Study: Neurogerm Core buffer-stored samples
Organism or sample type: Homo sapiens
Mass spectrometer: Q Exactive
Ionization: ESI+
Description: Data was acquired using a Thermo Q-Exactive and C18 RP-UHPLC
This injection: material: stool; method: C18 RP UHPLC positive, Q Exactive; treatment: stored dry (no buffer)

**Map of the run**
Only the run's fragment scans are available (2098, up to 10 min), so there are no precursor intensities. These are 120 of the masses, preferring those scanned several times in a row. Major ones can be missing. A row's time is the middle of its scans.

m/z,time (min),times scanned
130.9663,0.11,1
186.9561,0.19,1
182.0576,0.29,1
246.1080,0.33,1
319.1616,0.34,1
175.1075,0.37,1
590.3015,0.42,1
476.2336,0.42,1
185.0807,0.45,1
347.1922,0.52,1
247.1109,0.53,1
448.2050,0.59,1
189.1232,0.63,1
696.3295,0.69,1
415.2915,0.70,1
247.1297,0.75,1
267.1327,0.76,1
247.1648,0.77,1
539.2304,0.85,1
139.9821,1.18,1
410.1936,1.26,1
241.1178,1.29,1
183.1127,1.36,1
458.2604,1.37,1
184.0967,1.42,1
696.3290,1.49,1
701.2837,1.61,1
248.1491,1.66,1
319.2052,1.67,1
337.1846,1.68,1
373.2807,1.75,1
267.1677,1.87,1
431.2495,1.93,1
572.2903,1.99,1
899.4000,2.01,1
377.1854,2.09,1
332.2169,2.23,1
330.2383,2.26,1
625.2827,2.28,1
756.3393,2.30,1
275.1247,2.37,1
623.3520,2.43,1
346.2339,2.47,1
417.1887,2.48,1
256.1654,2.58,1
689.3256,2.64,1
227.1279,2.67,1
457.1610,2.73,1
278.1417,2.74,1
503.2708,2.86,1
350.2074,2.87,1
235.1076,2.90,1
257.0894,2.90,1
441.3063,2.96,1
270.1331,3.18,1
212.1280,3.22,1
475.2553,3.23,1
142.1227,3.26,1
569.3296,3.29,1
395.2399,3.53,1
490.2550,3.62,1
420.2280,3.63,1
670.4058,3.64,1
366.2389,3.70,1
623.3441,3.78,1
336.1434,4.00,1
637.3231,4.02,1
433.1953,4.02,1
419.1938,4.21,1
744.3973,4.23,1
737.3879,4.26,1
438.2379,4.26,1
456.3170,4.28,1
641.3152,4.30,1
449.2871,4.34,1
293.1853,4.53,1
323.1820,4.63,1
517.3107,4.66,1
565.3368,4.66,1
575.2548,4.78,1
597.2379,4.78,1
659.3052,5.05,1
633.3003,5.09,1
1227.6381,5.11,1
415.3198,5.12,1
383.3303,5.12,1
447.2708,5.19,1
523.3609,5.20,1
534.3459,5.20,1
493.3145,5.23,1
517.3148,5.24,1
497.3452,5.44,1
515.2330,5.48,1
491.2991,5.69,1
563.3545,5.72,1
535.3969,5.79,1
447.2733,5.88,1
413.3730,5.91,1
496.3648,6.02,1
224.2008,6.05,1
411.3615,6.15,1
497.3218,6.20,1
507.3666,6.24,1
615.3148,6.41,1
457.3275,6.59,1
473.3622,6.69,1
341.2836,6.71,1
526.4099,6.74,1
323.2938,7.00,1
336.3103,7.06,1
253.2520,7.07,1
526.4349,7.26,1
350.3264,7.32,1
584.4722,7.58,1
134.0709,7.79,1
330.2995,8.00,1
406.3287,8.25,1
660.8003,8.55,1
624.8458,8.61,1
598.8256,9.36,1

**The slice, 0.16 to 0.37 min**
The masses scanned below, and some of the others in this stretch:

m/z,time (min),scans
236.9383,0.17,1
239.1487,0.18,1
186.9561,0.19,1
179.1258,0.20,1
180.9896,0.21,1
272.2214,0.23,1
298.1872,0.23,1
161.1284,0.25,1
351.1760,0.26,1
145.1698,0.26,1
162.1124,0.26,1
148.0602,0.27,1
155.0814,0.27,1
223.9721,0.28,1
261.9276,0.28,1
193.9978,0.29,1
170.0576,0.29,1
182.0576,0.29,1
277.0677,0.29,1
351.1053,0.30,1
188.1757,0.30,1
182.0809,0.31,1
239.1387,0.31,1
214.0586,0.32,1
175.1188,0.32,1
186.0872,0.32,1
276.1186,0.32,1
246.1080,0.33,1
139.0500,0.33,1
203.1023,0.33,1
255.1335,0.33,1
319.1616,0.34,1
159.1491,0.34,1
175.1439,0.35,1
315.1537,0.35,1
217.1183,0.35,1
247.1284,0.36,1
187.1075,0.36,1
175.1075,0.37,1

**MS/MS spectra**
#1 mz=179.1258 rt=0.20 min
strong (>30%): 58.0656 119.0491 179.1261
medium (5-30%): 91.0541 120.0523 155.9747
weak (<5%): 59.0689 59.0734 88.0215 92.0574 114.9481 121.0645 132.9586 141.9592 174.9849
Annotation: The ion is C11H16NO+. The selected precursor is its M+1 isotope peak. (p = 0.98)

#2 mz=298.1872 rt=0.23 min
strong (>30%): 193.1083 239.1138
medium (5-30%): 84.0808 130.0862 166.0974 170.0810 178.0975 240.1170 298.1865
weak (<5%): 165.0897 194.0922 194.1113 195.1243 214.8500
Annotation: Tentative composition C13H24N5O3+. (p = 0.76).
Structure candidates for C13H24N5O3 [M]+, most likely first: Diphthamide, C[N+](C)(C)C(CCc1nc(CC(N)C(=O)O)c[nH]1)C(N)=O, p=0.26; something else, p=0.74
Peak assignments: 84.0808 C5H10N+; 130.0862 C6H12NO2+; 166.0974 C8H12N3O+; 170.0810 C8H12NO3+; 178.0975 C9H12N3O+; 193.1083 C9H13N4O+; 239.1138 C10H15N4O3+ loss of C3H9N; 298.1865 C13H24N5O3+ precursor

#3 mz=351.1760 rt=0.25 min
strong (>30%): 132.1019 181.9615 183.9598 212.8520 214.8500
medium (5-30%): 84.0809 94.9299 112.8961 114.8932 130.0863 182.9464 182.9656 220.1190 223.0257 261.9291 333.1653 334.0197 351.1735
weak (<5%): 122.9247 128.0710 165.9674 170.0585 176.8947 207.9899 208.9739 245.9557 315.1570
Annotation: Precursor loses H2O to 333.1653. Small ions: 84.0809 C5H10N+. Often a marker: 84.0809 (lysine or pipecolate immonium); isomers are possible. No confident formula. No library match.

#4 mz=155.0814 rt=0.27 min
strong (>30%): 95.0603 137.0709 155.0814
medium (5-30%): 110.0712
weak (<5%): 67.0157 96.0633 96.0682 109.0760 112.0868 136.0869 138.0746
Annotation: The ion is C7H11N2O2+. (p = 1.00).
Peak assignments: 95.0603 C5H7N2+ loss of C2H4O2; 109.0760 C6H9N2+ loss of CH2O2; 137.0709 C7H9N2O+ loss of H2O; 155.0814 C7H11N2O2+ precursor

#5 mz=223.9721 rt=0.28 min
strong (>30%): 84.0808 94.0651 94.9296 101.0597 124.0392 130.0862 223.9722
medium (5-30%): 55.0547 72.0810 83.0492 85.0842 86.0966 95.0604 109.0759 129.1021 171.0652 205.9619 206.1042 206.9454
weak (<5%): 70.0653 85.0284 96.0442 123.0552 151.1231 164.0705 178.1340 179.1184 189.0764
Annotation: Precursor loses H2O to 205.9619, C5H7NO3 to 94.9296. No confident formula. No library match.

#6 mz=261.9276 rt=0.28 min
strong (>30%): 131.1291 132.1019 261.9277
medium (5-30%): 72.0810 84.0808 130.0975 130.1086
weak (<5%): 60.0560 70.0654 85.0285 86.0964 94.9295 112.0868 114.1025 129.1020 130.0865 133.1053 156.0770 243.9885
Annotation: No confident formula. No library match.

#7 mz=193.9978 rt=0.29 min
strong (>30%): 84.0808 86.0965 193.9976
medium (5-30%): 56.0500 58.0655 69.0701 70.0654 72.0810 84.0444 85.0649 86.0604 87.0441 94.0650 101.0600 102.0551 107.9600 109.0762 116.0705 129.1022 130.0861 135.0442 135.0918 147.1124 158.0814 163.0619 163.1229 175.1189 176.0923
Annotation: No confident formula. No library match.

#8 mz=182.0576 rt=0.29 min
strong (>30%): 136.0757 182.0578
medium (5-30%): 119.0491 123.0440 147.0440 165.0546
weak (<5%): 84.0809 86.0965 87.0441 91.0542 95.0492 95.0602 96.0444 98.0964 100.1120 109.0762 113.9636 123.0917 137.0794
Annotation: Tentative composition C7H13KNO2+. Another ion of the same compound would help confirm this.

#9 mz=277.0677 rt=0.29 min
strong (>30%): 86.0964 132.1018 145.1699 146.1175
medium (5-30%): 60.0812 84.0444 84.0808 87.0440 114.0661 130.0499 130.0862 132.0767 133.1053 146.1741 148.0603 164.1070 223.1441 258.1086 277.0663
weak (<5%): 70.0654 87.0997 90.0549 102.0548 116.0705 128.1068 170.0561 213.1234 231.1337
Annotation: Small ions: 130.0499 C5H8NO3+, 87.0440 C4H7O2+, 86.0964 C5H12N+, 84.0808 C5H10N+, 84.0444 C4H6NO+, 60.0812 C3H10N+. Often a marker: 86.0964 (leucine or isoleucine immonium), 84.0808 (lysine or pipecolate immonium); isomers are possible. No confident formula. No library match.

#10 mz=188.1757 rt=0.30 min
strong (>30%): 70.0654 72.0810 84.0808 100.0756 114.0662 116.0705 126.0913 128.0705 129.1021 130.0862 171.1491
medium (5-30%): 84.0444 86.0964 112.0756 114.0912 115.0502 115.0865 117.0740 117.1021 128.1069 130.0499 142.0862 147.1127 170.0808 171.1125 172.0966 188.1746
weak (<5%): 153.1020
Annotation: Neutral formula C9H21N3O ([M+H]+); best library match N1-Acetylspermidine, SMILES CC(=O)NCCCNCCCCN.
Peak assignments: 70.0654 C4H8N+; 72.0810 C4H10N+ (*CCCCN); 84.0444 C4H6NO+; 84.0808 C5H10N+; 86.0964 C5H12N+; 100.0756 C5H10NO+ (*CCCNC(C)=O); 114.0912 C6H12NO+ loss of C3H10N2; 117.1021 C5H13N2O+ (*NCCCNC(C)=O); 129.1021 C6H13N2O+ (*CNCCCNC(C)=O); 171.1491 C9H19N2O+ loss of NH3; 188.1746 C9H22N3O+ precursor

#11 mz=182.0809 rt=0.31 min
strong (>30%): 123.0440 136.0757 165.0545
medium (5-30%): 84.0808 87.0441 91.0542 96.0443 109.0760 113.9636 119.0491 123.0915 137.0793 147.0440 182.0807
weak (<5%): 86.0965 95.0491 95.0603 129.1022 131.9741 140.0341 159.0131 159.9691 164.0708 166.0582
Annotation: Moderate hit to Tyrosine, c1cc(CC(N)C(=O)O)ccc1O; C9H11NO3 as [M+H]+. The formula is firmer than the structure.
Peak assignments: 91.0542 C7H7+ loss of C2H5NO3; 95.0491 C6H7O+ loss of C3H5NO2; 119.0491 C8H7O+ loss of CH5NO2; 123.0440 C7H7O2+ loss of C2H5NO; 136.0757 C8H10NO+ loss of CH2O2; 147.0440 C9H7O2+ loss of H2O + NH3; 165.0545 C9H9O3+ loss of NH3; 182.0807 C9H12NO3+ precursor

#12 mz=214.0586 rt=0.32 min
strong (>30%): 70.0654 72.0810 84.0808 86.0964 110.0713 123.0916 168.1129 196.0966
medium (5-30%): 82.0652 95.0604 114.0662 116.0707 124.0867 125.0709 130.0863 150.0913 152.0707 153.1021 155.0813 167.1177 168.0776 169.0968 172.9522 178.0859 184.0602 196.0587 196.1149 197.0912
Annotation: Tentative composition C6H13KN3O3+. (p = 0.76).
Structure candidates for C6H13N3O3 [M+K]+, most likely first: Citrulline, NC(=O)NCCCC(N)C(=O)O, p=0.27; something else, p=0.73
Peak assignments: 70.0654 C4H8N+; 72.0810 C4H10N+; 82.0652 C5H8N+; 84.0808 C5H10N+; 86.0964 C5H12N+; 95.0604 C5H7N2+; 110.0713 C5H8N3+; 114.0662 C4H8N3O+ loss of C2H5KO2; 116.0707 C5H10NO2+ loss of CH3KN2O; 124.0867 C6H10N3+; 125.0709 C6H9N2O+; 130.0863 C6H12NO2+ loss of HKN2O

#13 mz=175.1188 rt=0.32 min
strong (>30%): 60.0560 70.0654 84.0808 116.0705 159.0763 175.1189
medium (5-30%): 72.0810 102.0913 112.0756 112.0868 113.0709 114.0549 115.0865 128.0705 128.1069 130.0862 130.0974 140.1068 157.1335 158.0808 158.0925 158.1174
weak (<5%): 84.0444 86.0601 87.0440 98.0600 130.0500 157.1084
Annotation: Level 3: C6H14N4O2 | [M+H]+ | Arginine or isomer | N=C(N)NCCCC(N)C(=O)O.
Peak assignments: 70.0654 C4H8N+; 72.0810 C4H10N+; 98.0600 C5H8NO+ loss of CH7N3O; 112.0868 C5H10N3+ loss of CH5NO2; 113.0709 C5H9N2O+ loss of CH6N2O; 115.0865 C5H11N2O+ loss of CH4N2O; 116.0705 C5H10NO2+ loss of CH5N3; 130.0974 C5H12N3O+ loss of CH3NO; 157.1084 C6H13N4O+ loss of H2O; 158.0925 C6H12N3O2+ loss of NH3; 175.1189 C6H15N4O2+ precursor

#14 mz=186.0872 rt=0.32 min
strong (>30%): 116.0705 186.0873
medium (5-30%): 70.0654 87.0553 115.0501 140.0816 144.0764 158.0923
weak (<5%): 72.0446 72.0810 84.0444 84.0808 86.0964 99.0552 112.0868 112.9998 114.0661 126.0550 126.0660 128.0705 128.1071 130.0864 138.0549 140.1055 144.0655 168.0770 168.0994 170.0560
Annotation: Tentative composition C7H12N3O3+. (p = 0.81).
Peak assignments: 70.0654 C4H8N+; 72.0446 C3H6NO+; 84.0444 C4H6NO+; 84.0808 C5H10N+; 86.0964 C5H12N+ loss of C2N2O3; 87.0553 C3H7N2O+ loss of C4H5NO2; 99.0552 C4H7N2O+ loss of C3H5NO2; 112.0868 C5H10N3+ loss of C2H2O3; 114.0661 C4H8N3O+ loss of C3H4O2; 115.0501 C4H7N2O2+ loss of C3H5NO; 116.0705 C5H10NO2+ loss of C2H2N2O; 126.0550 C6H8NO2+ loss of CH4N2O; 126.0660 C5H8N3O+ loss of C2H4O2; 128.0705 C6H10NO2+ loss of CH2N2O; 140.0816 C6H10N3O+ loss of CH2O2; 144.0655 C6H10NO3+ loss of CH2N2; 144.0764 C5H10N3O2+ loss of C2H2O; 158.0923 C6H12N3O2+ loss of CO; 168.0770 C7H10N3O2+ loss of H2O; 170.0560 C6H8N3O3+ loss of CH4; 186.0873 C7H12N3O3+ precursor

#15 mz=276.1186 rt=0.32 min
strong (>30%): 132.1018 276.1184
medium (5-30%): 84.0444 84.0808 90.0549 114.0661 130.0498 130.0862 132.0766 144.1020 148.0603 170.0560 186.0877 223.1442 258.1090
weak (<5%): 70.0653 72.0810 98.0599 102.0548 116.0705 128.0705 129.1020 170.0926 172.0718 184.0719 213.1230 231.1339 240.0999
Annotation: Tentative composition C10H18N3O6+. (p = 0.81).
Peak assignments: 84.0444 C4H6NO+; 84.0808 C5H10N+; 90.0549 C3H8NO2+; 98.0599 C5H8NO+; 102.0548 C4H8NO2+; 114.0661 C4H8N3O+; 130.0498 C5H8NO3+; 130.0862 C6H12NO2+; 132.0766 C4H10N3O2+; 132.1018 C6H14NO2+; 144.1020 C7H14NO2+; 148.0603 C5H10NO4+; 170.0560 C6H8N3O3+; 186.0877 C7H12N3O3+ loss of C3H6O3; 258.1090 C10H16N3O5+ loss of H2O; 276.1184 C10H18N3O6+ precursor

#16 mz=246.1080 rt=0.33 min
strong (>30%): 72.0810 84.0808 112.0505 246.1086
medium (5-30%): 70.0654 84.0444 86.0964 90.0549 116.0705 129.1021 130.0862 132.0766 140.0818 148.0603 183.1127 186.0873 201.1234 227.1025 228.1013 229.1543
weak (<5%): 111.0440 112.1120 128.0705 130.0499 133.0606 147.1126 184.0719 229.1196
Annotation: The ion is C9H16N3O5+. (p = 0.97).
Peak assignments: 70.0654 C4H8N+; 72.0810 C4H10N+; 84.0444 C4H6NO+; 84.0808 C5H10N+; 86.0964 C5H12N+; 90.0549 C3H8NO2+; 111.0440 C6H7O2+; 112.0505 C4H6N3O+; 112.1120 C7H14N+; 116.0705 C5H10NO2+; 128.0705 C6H10NO2+; 129.1021 C6H13N2O+; 130.0499 C5H8NO3+; 130.0862 C6H12NO2+; 132.0766 C4H10N3O2+; 133.0606 C4H9N2O3+; 140.0818 C6H10N3O+; 147.1126 C6H15N2O2+ loss of C3HNO3; 148.0603 C5H10NO4+ loss of C4H6N2O; 184.0719 C7H10N3O3+ loss of C2H6O2; 186.0873 C7H12N3O3+ loss of C2H4O2; 246.1086 C9H16N3O5+ precursor

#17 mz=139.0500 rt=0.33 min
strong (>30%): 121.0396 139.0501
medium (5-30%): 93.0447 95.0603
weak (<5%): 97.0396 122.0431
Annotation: Putatively Urocanic acid (C6H6N2O2, [M+H]+): O=C(O)C=Cc1c[nH]cn1.
Peak assignments: 93.0447 C5H5N2+ loss of CH2O2; 95.0603 C5H7N2+ loss of CO2; 97.0396 C4H5N2O+ loss of C2H2O; 121.0396 C6H5N2O+ loss of H2O; 139.0501 C6H7N2O2+ precursor

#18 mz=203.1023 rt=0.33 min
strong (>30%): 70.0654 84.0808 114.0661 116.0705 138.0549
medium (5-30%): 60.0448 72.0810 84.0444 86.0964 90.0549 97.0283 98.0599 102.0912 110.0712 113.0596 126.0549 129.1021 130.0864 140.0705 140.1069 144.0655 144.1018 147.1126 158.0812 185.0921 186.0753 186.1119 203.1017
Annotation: Tentatively Ser-Pro, NC(CO)C(=O)N1CCCC1C(=O)O or a related isomer (C8H14N2O4, [M+H]+). (p = 0.63).
Peak assignments: 60.0448 C2H6NO+; 70.0654 C4H8N+; 72.0810 C4H10N+; 84.0444 C4H6NO+; 84.0808 C5H10N+; 86.0964 C5H12N+; 90.0549 C3H8NO2+; 97.0283 C5H5O2+; 98.0599 C5H8NO+; 102.0912 C5H12NO+; 113.0596 C6H9O2+ loss of C2H6N2O2; 116.0705 C5H10NO2+ loss of C3H5NO2; 126.0549 C6H8NO2+ loss of C2H7NO2; 129.1021 C6H13N2O+ loss of C2H2O3; 130.0864 C6H12NO2+ loss of C2H3NO2; 138.0549 C7H8NO2+; 140.0705 C7H10NO2+ loss of CH5NO2; 144.0655 C6H10NO3+ loss of C2H5NO; 144.1018 C7H14NO2+ loss of CHNO2; 147.1126 C6H15N2O2+ loss of C2O2; 158.0812 C7H12NO3+ loss of CH3NO; 185.0921 C8H13N2O3+ loss of H2O; 186.0753 C8H12NO4+ loss of NH3; 203.1017 C8H15N2O4+ precursor

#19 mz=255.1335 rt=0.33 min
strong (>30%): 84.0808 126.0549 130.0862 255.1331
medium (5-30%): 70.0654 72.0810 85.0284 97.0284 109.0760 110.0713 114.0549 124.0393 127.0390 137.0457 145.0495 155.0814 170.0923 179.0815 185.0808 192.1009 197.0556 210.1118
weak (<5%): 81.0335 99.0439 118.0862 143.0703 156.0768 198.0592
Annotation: C12H19N2O4+; most likely C12H18N2O4 as [M+H]+. No structure assigned. (p = 0.92).
Peak assignments: 70.0654 C4H8N+; 72.0810 C4H10N+; 81.0335 C5H5O+; 84.0808 C5H10N+; 85.0284 C4H5O2+; 97.0284 C5H5O2+; 99.0439 C5H7O2+; 109.0760 C6H9N2+; 114.0549 C5H8NO2+; 118.0862 C5H12NO2+; 124.0393 C6H6NO2+; 126.0549 C6H8NO2+; 127.0390 C6H7O3+; 130.0862 C6H12NO2+; 143.0703 C7H11O3+; 145.0495 C6H9O4+; 155.0814 C7H11N2O2+; 179.0815 C9H11N2O2+ loss of C3H8O2; 185.0808 C9H13O4+ loss of C3H6N2; 192.1009 C11H14NO2+ loss of CH5NO2; 197.0556 C8H9N2O4+ loss of C4H10; 210.1118 C11H16NO3+ loss of CH3NO; 255.1331 C12H19N2O4+ precursor

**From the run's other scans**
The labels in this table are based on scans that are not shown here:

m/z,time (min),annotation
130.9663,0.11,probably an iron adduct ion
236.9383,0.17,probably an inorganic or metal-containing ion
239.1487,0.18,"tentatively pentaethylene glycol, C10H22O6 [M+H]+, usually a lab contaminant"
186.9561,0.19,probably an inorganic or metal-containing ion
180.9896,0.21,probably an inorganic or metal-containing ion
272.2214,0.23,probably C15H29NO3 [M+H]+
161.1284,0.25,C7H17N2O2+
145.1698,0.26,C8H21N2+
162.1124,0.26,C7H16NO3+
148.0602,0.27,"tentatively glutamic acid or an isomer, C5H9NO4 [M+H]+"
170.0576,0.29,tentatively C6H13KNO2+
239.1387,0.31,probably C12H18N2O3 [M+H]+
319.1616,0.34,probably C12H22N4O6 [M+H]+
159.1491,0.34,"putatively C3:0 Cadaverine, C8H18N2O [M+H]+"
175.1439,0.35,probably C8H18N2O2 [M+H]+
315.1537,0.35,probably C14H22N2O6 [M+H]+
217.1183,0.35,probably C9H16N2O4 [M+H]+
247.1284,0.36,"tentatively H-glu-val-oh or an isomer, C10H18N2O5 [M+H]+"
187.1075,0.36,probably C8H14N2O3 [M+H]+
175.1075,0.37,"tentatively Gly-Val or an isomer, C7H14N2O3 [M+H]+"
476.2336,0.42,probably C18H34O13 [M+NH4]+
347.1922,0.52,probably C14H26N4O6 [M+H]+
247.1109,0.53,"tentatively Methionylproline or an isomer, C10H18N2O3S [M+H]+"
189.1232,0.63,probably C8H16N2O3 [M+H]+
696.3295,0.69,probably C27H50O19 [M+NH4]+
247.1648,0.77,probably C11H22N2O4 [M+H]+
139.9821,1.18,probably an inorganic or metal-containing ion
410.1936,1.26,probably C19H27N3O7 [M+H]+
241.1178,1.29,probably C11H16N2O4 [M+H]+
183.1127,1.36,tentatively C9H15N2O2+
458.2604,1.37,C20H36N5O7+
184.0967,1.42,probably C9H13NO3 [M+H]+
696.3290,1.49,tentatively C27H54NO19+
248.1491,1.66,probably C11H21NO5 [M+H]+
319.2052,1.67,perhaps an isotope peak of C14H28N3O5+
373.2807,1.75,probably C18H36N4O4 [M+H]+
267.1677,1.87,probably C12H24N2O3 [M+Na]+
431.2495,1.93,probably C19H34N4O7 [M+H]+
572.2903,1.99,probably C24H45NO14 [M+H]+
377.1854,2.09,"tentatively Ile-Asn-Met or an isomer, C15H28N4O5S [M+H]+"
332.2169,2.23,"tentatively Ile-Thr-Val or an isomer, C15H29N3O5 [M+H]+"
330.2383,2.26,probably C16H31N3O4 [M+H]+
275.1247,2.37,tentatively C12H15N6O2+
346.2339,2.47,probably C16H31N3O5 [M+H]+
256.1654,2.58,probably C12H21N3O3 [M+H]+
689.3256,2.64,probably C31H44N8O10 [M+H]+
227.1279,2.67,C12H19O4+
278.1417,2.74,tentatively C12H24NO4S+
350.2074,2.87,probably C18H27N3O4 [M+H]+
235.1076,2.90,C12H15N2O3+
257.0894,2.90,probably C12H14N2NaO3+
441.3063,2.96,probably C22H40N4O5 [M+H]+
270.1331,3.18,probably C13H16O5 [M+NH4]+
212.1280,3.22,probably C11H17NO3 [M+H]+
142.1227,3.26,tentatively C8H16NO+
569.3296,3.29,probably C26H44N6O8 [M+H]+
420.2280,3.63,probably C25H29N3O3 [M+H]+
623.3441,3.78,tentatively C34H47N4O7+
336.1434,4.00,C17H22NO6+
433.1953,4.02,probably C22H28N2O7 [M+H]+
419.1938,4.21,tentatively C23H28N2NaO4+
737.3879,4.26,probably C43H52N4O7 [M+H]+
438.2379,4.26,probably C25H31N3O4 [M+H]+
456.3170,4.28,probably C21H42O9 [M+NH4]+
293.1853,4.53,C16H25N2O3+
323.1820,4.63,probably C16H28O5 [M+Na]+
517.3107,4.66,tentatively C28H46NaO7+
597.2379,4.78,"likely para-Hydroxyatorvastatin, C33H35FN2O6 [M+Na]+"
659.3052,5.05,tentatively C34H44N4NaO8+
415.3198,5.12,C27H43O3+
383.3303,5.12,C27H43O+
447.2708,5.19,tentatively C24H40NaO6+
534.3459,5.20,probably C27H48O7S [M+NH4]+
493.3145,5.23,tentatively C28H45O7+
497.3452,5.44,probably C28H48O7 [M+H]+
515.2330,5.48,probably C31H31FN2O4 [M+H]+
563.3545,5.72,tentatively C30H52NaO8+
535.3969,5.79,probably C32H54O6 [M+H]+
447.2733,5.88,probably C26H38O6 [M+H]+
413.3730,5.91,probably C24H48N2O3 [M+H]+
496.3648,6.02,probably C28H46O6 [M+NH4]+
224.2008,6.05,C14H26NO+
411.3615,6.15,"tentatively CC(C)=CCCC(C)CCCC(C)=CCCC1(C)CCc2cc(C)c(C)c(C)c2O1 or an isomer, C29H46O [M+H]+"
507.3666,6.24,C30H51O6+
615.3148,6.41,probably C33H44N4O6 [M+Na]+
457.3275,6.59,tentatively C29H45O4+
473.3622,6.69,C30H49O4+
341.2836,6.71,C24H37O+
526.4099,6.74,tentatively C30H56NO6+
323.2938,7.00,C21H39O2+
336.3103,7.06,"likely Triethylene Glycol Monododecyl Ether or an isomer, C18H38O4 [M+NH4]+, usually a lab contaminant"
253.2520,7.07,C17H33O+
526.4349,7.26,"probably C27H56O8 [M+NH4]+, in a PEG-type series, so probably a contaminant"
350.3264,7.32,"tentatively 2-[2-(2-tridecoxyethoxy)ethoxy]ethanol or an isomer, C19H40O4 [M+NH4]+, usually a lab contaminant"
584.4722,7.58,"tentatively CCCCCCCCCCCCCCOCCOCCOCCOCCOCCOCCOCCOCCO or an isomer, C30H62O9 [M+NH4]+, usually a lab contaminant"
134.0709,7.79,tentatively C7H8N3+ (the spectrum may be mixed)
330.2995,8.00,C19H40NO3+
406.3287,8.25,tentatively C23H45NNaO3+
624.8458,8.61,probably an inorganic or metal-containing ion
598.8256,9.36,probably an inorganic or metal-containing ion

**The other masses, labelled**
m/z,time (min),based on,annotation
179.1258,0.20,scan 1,perhaps an isotope peak of C11H16NO+
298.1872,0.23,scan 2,tentatively C13H24N5O3+
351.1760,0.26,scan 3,unlabelled
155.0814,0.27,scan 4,C7H11N2O2+
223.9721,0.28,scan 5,unlabelled
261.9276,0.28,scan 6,unlabelled
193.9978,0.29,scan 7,unlabelled
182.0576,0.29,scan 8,tentatively C7H13KNO2+
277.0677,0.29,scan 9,unlabelled
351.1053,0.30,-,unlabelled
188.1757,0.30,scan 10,"putatively N1-Acetylspermidine, C9H21N3O [M+H]+"
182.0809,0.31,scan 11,"tentatively Tyrosine or an isomer, C9H11NO3 [M+H]+"
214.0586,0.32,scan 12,tentatively C6H13KN3O3+
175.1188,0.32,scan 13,"tentatively Arginine or an isomer, C6H14N4O2 [M+H]+"
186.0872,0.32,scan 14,tentatively C7H12N3O3+
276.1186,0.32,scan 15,tentatively C10H18N3O6+
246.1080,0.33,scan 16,C9H16N3O5+
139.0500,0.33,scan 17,"putatively Urocanic acid, C6H6N2O2 [M+H]+"
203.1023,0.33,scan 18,"tentatively Ser-Pro or an isomer, C8H14N2O4 [M+H]+"
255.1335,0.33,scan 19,probably C12H18N2O4 [M+H]+
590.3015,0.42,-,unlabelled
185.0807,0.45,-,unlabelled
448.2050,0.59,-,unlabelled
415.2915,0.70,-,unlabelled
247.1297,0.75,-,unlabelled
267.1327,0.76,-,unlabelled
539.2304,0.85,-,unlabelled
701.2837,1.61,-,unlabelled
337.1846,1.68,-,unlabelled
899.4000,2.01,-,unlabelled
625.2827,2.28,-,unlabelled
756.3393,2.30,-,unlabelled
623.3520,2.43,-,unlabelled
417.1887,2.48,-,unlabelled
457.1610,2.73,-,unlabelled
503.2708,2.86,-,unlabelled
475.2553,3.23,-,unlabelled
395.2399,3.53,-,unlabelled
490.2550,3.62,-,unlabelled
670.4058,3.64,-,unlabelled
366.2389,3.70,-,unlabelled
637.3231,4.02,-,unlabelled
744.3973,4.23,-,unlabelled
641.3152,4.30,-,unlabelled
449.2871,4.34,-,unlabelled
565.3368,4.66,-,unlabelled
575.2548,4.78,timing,probably [M+H]+ of the molecule that gives 597.2379 (likely para-Hydroxyatorvastatin)
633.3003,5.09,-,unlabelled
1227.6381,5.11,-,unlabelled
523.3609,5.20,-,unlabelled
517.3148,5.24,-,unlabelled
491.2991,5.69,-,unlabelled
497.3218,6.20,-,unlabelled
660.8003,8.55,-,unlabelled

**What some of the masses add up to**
- At 4.78 min, 2 masses probably come from one molecule, likely para-Hydroxyatorvastatin (C33H35FN2O6): 597.2379 [M+Na]+ and 575.2548 [M+H]+.